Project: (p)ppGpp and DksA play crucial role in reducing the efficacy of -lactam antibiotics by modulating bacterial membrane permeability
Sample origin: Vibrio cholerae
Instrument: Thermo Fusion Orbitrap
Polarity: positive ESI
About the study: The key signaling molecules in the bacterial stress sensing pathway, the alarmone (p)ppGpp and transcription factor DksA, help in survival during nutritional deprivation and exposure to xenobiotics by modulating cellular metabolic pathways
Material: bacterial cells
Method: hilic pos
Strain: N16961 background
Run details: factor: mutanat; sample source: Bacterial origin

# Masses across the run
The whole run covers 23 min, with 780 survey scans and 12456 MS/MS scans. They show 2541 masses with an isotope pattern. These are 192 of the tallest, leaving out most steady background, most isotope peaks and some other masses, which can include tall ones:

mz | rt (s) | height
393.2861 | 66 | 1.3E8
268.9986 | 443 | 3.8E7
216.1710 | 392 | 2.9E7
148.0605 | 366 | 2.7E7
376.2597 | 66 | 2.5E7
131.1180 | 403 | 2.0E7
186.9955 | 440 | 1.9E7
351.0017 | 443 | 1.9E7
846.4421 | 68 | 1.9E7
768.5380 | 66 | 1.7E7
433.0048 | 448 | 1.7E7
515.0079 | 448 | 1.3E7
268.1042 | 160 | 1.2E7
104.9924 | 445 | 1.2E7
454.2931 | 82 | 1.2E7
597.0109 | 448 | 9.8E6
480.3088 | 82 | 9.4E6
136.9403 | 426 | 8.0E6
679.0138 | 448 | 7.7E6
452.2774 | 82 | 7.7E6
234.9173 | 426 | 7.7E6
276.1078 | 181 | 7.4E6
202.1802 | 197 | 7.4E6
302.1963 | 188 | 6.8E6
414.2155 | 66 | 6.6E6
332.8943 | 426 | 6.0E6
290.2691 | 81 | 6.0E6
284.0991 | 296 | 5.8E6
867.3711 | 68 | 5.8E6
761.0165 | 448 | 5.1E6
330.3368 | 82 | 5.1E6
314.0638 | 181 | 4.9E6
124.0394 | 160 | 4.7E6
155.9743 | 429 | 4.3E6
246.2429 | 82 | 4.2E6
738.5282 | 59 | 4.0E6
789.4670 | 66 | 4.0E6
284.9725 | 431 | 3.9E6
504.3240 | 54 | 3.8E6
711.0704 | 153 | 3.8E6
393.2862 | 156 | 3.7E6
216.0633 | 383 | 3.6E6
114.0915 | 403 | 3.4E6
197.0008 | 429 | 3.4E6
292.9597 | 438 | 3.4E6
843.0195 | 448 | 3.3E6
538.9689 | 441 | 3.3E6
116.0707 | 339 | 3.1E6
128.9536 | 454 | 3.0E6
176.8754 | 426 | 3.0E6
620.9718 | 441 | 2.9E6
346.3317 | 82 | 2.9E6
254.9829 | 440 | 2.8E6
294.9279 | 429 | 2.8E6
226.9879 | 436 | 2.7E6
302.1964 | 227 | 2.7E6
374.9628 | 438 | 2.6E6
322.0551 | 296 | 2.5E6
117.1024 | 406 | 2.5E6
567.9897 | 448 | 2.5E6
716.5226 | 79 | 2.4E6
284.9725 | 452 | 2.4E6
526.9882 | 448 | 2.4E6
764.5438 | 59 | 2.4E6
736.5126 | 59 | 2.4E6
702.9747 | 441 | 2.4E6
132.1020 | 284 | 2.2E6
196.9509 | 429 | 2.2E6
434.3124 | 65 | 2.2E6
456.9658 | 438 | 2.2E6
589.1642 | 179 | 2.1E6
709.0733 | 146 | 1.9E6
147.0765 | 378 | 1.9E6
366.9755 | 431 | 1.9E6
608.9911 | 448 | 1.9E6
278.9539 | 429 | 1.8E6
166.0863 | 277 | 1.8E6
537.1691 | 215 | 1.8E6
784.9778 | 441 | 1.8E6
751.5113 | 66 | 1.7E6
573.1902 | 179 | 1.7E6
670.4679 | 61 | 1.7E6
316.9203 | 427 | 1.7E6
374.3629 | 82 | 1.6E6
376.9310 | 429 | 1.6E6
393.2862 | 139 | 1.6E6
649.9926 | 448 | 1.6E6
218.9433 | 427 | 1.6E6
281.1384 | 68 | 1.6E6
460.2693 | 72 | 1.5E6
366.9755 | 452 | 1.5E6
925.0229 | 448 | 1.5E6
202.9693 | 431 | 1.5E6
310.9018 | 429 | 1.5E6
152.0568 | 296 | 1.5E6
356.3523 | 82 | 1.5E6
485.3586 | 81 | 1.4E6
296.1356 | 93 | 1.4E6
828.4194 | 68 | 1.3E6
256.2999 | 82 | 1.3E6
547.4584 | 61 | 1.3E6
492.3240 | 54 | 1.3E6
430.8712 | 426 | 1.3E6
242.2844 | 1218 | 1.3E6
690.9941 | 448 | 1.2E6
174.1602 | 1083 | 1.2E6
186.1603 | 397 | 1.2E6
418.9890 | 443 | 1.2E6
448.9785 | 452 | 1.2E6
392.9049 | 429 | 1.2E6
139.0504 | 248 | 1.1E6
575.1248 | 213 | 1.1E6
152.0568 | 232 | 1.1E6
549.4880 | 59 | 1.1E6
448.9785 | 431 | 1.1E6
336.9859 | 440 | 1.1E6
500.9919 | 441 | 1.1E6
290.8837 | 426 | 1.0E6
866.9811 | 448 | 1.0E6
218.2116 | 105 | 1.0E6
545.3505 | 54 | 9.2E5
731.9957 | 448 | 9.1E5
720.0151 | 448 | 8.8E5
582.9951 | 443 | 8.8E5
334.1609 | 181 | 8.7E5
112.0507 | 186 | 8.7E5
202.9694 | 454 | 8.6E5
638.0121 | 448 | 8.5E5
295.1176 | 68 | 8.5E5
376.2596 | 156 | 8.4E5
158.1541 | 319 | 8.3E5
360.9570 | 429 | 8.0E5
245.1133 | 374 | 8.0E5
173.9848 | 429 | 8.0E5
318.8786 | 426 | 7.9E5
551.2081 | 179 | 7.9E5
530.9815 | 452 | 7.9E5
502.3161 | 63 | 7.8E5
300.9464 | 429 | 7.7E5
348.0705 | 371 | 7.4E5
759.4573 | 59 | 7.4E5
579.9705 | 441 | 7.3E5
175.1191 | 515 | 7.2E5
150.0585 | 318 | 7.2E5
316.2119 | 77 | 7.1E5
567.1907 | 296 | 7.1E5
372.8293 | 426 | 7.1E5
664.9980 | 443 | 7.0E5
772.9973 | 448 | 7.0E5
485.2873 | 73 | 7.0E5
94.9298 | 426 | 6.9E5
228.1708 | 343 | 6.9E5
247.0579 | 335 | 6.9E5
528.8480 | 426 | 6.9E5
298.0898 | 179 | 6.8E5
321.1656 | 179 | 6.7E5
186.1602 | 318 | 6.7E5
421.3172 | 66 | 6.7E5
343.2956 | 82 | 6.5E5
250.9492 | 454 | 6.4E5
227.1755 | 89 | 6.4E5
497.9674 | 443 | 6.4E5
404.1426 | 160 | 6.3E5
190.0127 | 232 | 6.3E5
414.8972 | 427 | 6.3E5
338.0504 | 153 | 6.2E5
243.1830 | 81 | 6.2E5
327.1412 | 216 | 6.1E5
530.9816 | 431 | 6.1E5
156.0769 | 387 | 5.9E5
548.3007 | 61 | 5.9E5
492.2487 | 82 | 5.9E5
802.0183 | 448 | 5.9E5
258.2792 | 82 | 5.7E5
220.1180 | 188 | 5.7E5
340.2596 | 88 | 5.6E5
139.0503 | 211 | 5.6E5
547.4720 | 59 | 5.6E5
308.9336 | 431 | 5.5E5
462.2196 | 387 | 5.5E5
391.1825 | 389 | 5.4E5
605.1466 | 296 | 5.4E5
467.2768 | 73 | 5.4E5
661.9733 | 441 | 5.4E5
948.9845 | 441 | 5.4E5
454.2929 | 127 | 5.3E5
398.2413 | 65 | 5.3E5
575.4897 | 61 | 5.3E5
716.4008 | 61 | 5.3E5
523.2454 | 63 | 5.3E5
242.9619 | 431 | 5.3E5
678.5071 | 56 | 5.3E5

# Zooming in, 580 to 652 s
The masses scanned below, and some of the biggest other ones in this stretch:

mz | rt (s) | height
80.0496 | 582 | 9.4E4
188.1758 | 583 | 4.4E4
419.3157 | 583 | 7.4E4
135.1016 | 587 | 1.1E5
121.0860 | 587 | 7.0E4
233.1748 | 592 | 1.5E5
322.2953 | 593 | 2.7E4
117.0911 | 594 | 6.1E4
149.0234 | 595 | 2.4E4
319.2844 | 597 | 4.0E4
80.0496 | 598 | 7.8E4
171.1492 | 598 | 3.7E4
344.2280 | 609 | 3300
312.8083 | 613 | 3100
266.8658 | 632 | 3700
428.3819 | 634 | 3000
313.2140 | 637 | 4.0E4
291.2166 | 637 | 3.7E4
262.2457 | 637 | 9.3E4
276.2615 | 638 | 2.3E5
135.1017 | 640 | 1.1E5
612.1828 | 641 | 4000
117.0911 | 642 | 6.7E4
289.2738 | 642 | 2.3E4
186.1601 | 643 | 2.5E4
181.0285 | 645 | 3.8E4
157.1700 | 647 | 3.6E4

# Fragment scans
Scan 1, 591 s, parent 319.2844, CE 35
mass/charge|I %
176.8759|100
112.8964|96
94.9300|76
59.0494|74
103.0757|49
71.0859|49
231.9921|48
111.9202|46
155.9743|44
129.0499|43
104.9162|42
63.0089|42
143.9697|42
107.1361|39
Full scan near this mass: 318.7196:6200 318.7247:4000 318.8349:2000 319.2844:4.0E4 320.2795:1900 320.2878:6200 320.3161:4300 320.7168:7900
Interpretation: Best ion formula, uncertain: C18H39O4+. Another ion of the same compound would help confirm this. Much of the strong signal is not assigned to this ion.

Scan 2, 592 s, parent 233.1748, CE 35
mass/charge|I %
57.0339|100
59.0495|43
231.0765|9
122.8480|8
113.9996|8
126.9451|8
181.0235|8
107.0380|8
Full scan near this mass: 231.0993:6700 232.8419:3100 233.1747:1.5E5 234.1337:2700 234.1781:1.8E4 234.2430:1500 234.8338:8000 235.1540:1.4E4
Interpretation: Best ion formula, uncertain: C12H25O4+. Estimated probability 0.88.
Chance of each structure:
  Tetrapropylene glycol, CC(O)COC(C)COC(C)COC(C)CO as [M+H-H2O]+ (0.04)
  3-[3-(3-prop-2-enoxypropoxy)propoxy]propan-1-ol, C=CCOCCCOCCCOCCCO as [M+H]+ (0.04)
  CC=COC(C)COCC(C)OCC(C)O as [M+H]+ (in silico) (0.03)
  none of these (0.89)
Assigned peaks:
  57.0339 C3H5O+
  59.0495 C3H7O+

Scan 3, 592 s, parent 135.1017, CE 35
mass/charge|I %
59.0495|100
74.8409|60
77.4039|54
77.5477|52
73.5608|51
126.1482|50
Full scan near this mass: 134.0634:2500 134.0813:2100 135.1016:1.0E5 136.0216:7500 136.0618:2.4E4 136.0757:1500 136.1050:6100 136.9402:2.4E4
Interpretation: Ion formula C6H15O3+; adduct and structure open. A better scan would help confirm this. Much of the strong signal is not assigned to this ion.

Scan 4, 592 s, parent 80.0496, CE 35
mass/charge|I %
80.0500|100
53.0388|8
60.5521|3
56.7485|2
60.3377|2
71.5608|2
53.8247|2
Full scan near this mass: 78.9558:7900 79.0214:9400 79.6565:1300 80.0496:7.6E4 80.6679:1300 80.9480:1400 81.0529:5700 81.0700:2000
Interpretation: Ion formula C5H6N+; adduct and structure open. A better scan would help confirm this.

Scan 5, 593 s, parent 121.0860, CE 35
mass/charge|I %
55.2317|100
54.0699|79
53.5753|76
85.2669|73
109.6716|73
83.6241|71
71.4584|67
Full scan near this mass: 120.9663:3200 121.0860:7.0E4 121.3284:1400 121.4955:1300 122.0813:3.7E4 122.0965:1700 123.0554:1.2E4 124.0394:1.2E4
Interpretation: Ion formula C5H13O3+; adduct and structure open. A better scan would help confirm this. Much of the strong signal is not assigned to this ion.

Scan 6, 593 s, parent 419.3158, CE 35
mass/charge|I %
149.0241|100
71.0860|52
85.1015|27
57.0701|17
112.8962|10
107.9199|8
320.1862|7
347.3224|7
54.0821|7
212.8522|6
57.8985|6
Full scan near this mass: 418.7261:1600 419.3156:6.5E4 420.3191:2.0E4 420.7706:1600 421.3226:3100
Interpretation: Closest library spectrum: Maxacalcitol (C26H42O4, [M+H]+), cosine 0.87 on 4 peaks; too weak to name it. Formula candidates: C26H43O4+, score 0.75. The first would be C26H42O4 as [M+H]+. If C26H43O4+: fragment formulas: 149.0241 C8H5O3+, 85.1015 C6H13+, 71.0860 C5H11+, 57.0701 C4H9+.

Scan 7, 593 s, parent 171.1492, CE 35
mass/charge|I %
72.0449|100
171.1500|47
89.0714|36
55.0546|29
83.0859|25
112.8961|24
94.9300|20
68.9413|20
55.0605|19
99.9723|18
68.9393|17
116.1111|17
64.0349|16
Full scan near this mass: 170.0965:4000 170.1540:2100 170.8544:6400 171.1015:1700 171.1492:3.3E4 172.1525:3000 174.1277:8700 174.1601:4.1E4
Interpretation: [M+H]+ of C9H18N2O; best candidate, uncertain: 3-Cyclohexyl-1,1-dimethylurea, CN(C)C(=O)NC1CCCCC1. A better scan would help confirm this. Estimated probability 0.51.
Chance of each structure for C9H18N2O [M+H]+:
  3-Cyclohexyl-1,1-dimethylurea, CN(C)C(=O)NC1CCCCC1 (0.51)
  N,N,4,4,6-pentamethyl-5,6-dihydro-1,3-oxazin-2-amine, CC1CC(C)(C)N=C(N(C)C)O1 (0.06)
  none of these (0.43)
Assigned peaks:
  55.0546 C4H7+
  72.0449 C3H6NO+ (loss of C6H13N)
  83.0859 C6H11+ (loss of C3H8N2O)
  89.0714 C3H9N2O+ (loss of C6H10)
  171.1500 precursor

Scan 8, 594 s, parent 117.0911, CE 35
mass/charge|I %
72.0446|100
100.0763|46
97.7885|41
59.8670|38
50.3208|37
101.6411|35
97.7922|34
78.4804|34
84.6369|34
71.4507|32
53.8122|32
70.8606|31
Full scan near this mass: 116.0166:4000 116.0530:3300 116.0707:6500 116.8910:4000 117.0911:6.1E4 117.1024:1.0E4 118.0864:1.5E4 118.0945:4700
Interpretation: Likely formula C6H12O2 ([M+H]+, ion C6H13O2+). Much of the strong signal is not assigned to this ion.

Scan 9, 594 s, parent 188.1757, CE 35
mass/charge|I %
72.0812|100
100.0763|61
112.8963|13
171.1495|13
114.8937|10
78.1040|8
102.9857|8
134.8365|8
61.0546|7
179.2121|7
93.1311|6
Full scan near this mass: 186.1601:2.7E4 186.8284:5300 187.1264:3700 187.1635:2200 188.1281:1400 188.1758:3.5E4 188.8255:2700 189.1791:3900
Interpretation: Tentatively N8-Acetylspermidine, CC(=O)NCCCCNCCCN or a related isomer (C9H21N3O, [M+H]+). Estimated probability 0.69. Class: Carboximidic acids and derivatives. A better scan would help confirm this.
Assigned peaks:
  72.0812 C4H10N+
  100.0763 C5H10NO+ (loss of C4H12N2)
  171.1495 C9H19N2O+ (loss of NH3)

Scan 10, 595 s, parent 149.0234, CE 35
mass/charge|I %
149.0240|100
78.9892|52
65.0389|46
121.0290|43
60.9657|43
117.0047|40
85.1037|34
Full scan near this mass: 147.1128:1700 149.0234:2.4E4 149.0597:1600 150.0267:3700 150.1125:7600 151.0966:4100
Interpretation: Best ion formula, uncertain: C8H5O3+. May be an in-source fragment.

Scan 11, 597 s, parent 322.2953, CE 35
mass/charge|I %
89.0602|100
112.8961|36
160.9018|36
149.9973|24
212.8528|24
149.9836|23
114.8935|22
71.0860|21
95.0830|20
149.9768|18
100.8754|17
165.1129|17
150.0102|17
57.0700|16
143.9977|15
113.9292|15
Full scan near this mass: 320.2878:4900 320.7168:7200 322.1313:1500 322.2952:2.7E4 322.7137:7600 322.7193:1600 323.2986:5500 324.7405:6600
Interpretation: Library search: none. No confident formula.

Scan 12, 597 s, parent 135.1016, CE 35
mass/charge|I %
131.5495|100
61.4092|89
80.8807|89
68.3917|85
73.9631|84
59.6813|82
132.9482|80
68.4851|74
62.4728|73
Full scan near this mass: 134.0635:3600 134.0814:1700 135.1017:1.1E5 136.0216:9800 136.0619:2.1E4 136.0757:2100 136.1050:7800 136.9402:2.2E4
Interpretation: Best ion formula, uncertain: C6H15O3+. Much of the strong signal is not assigned to this ion.

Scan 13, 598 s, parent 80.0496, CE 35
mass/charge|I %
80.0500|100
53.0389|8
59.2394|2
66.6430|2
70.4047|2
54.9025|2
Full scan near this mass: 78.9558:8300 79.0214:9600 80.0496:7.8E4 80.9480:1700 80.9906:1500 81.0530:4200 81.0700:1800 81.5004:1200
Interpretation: Ion formula C5H6N+; adduct and structure open.

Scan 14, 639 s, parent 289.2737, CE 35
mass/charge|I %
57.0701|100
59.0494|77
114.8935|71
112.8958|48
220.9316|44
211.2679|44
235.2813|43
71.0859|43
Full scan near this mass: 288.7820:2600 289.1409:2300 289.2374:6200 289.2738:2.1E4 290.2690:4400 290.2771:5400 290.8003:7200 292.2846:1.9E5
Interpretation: Likely formula C17H36O3 ([M+H]+, ion C17H37O3+). Much of the strong signal is not assigned to this ion.

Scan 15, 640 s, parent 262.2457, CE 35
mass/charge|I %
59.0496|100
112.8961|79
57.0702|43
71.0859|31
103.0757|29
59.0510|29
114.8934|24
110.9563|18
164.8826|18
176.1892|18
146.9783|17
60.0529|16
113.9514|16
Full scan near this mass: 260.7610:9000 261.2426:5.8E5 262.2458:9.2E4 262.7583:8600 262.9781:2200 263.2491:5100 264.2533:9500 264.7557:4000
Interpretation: Ion formula C15H33O3+; adduct and structure open. What was isolated is the M+1 isotope of that ion.

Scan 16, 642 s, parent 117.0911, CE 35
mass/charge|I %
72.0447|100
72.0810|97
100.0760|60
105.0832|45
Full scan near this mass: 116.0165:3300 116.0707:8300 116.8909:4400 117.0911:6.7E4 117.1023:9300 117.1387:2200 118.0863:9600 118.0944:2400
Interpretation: Likely formula C6H12O2 ([M+H]+, ion C6H13O2+). Much of the strong signal is not assigned to this ion.

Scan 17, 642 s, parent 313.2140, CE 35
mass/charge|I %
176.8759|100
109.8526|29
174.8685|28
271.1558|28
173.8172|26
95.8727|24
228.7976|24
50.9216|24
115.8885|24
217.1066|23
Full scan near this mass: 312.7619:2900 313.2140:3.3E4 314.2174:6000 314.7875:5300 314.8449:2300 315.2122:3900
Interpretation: Ion formula C16H34KO3+; adduct and structure open. Another ion of the same compound would help confirm this. Much of the strong signal is not assigned to this ion.

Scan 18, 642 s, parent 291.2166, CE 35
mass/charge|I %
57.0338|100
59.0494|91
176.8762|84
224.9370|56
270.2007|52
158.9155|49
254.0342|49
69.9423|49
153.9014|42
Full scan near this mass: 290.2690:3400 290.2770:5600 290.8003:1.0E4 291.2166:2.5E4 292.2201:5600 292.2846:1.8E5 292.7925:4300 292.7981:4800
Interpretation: Best ion formula, uncertain: C15H31O5+. Much of the strong signal is not assigned to this ion.

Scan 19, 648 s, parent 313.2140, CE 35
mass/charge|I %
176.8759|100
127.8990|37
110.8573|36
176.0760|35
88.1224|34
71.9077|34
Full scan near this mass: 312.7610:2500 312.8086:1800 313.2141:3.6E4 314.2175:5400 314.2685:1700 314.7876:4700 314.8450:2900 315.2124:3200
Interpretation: Ion formula C16H34KO3+; adduct and structure open. Another ion of the same compound would help confirm this. Much of the strong signal is not assigned to this ion.

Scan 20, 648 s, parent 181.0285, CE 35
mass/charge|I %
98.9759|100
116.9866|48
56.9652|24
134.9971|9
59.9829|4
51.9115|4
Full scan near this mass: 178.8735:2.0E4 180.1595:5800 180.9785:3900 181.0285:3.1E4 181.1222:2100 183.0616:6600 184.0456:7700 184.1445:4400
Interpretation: Reads as inorganic or metal-containing ion. Estimated probability 0.80.

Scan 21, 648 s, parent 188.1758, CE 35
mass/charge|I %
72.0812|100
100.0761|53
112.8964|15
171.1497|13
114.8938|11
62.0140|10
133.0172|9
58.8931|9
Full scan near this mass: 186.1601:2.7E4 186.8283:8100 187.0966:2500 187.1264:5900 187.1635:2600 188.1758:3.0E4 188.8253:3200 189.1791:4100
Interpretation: Likely formula C9H21N3O ([M+H]+, ion C9H22N3O+). A better scan would help confirm this. Estimated probability 0.89.
Chance of each structure for C9H21N3O [M+H]+:
  N1-Acetylspermidine, CC(=O)NCCCNCCCCN (0.21)
  5-amino-N-(4-aminobutyl)pentanamide, NCCCCNC(=O)CCCCN (0.06)
  none of these (0.73)
Assigned peaks:
  72.0812 C4H10N+
  100.0761 C5H10NO+ (loss of C4H12N2)
  171.1497 C9H19N2O+ (loss of NH3)

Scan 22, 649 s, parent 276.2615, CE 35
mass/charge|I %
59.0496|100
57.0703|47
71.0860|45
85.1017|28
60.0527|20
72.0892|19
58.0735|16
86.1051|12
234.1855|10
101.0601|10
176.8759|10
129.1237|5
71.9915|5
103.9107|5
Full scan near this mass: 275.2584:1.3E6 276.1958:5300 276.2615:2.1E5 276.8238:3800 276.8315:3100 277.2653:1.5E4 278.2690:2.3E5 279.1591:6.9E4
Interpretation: Likely formula C16H34O3 ([M+H]+, ion C16H35O3+). What was isolated is the M+1 isotope of that ion. Estimated probability 0.92.

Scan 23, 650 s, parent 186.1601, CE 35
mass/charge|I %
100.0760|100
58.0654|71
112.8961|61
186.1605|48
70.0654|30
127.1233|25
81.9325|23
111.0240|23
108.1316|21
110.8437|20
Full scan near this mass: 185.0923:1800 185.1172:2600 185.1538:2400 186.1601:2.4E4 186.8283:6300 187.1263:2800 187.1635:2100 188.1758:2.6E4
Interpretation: Best ion formula, uncertain: C9H20N3O+. Estimated probability 0.68.
Chance of each structure for C9H19N3O [M+H]+:
  CN1CCN(C)C2C1OCCN2C (0.13)
  none of these (0.87)
Assigned peaks:
  58.0654 C3H8N+
  70.0654 C4H8N+
  100.0760 C5H10NO+ (loss of C4H10N2)
  127.1233 C7H15N2+ (loss of C2H5NO)
  186.1605 precursor

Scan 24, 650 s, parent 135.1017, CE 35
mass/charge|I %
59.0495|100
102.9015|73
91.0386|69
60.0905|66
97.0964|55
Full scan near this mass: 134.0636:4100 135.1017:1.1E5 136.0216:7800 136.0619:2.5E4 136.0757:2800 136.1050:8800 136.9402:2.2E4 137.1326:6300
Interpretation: Likely formula C6H14O3 ([M+H]+, ion C6H15O3+). Much of the strong signal is not assigned to this ion.

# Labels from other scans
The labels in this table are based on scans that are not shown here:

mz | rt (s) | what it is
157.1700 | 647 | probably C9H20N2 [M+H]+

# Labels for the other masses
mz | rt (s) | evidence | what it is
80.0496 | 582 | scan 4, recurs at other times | probably C5H6N+ (perhaps background, or a peak's tail)
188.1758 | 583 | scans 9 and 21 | tentatively N8-Acetylspermidine or an isomer, C9H21N3O [M+H]+
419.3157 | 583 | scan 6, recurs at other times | unassigned (perhaps background, or a peak's tail)
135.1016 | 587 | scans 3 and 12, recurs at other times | probably C6H15O3+ (the spectrum may be mixed) (perhaps background, or a peak's tail)
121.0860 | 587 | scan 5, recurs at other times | probably C5H13O3+ (the spectrum may be mixed) (perhaps background, or a peak's tail)
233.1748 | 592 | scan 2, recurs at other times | tentatively C12H25O4+ (perhaps background, or a peak's tail)
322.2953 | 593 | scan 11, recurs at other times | unassigned (perhaps background, or a peak's tail)
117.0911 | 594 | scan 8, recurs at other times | probably C6H12O2 [M+H]+ (the spectrum may be mixed) (perhaps background, or a peak's tail)
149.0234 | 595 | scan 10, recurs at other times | tentatively C8H5O3+ (perhaps background, or a peak's tail)
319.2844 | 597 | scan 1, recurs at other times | tentatively C18H39O4+ (the spectrum may be mixed) (perhaps background, or a peak's tail)
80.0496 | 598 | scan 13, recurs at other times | probably C5H6N+ (perhaps background, or a peak's tail)
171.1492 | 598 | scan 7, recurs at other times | tentatively 3-Cyclohexyl-1,1-dimethylurea, C9H18N2O [M+H]+ (perhaps background, or a peak's tail)
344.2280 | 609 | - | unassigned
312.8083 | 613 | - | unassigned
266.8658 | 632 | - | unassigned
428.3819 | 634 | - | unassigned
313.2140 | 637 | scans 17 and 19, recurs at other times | probably C16H34KO3+ (the spectrum may be mixed) (perhaps background, or a peak's tail)
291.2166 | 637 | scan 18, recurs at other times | tentatively C15H31O5+ (the spectrum may be mixed) (perhaps background, or a peak's tail)
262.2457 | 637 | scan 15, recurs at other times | perhaps an isotope peak of C15H33O3+ (perhaps background, or a peak's tail)
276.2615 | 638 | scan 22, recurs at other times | perhaps an isotope peak of C16H35O3+ (perhaps background, or a peak's tail)
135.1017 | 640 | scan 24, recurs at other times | probably C6H14O3 [M+H]+ (the spectrum may be mixed) (perhaps background, or a peak's tail)
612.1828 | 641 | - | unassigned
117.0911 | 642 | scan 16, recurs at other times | probably C6H12O2 [M+H]+ (the spectrum may be mixed) (perhaps background, or a peak's tail)
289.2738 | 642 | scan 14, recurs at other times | probably C17H36O3 [M+H]+ (the spectrum may be mixed) (perhaps background, or a peak's tail)
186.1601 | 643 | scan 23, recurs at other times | tentatively C9H20N3O+ (perhaps background, or a peak's tail)
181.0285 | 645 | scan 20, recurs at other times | probably an inorganic or metal-containing ion (perhaps background, or a peak's tail)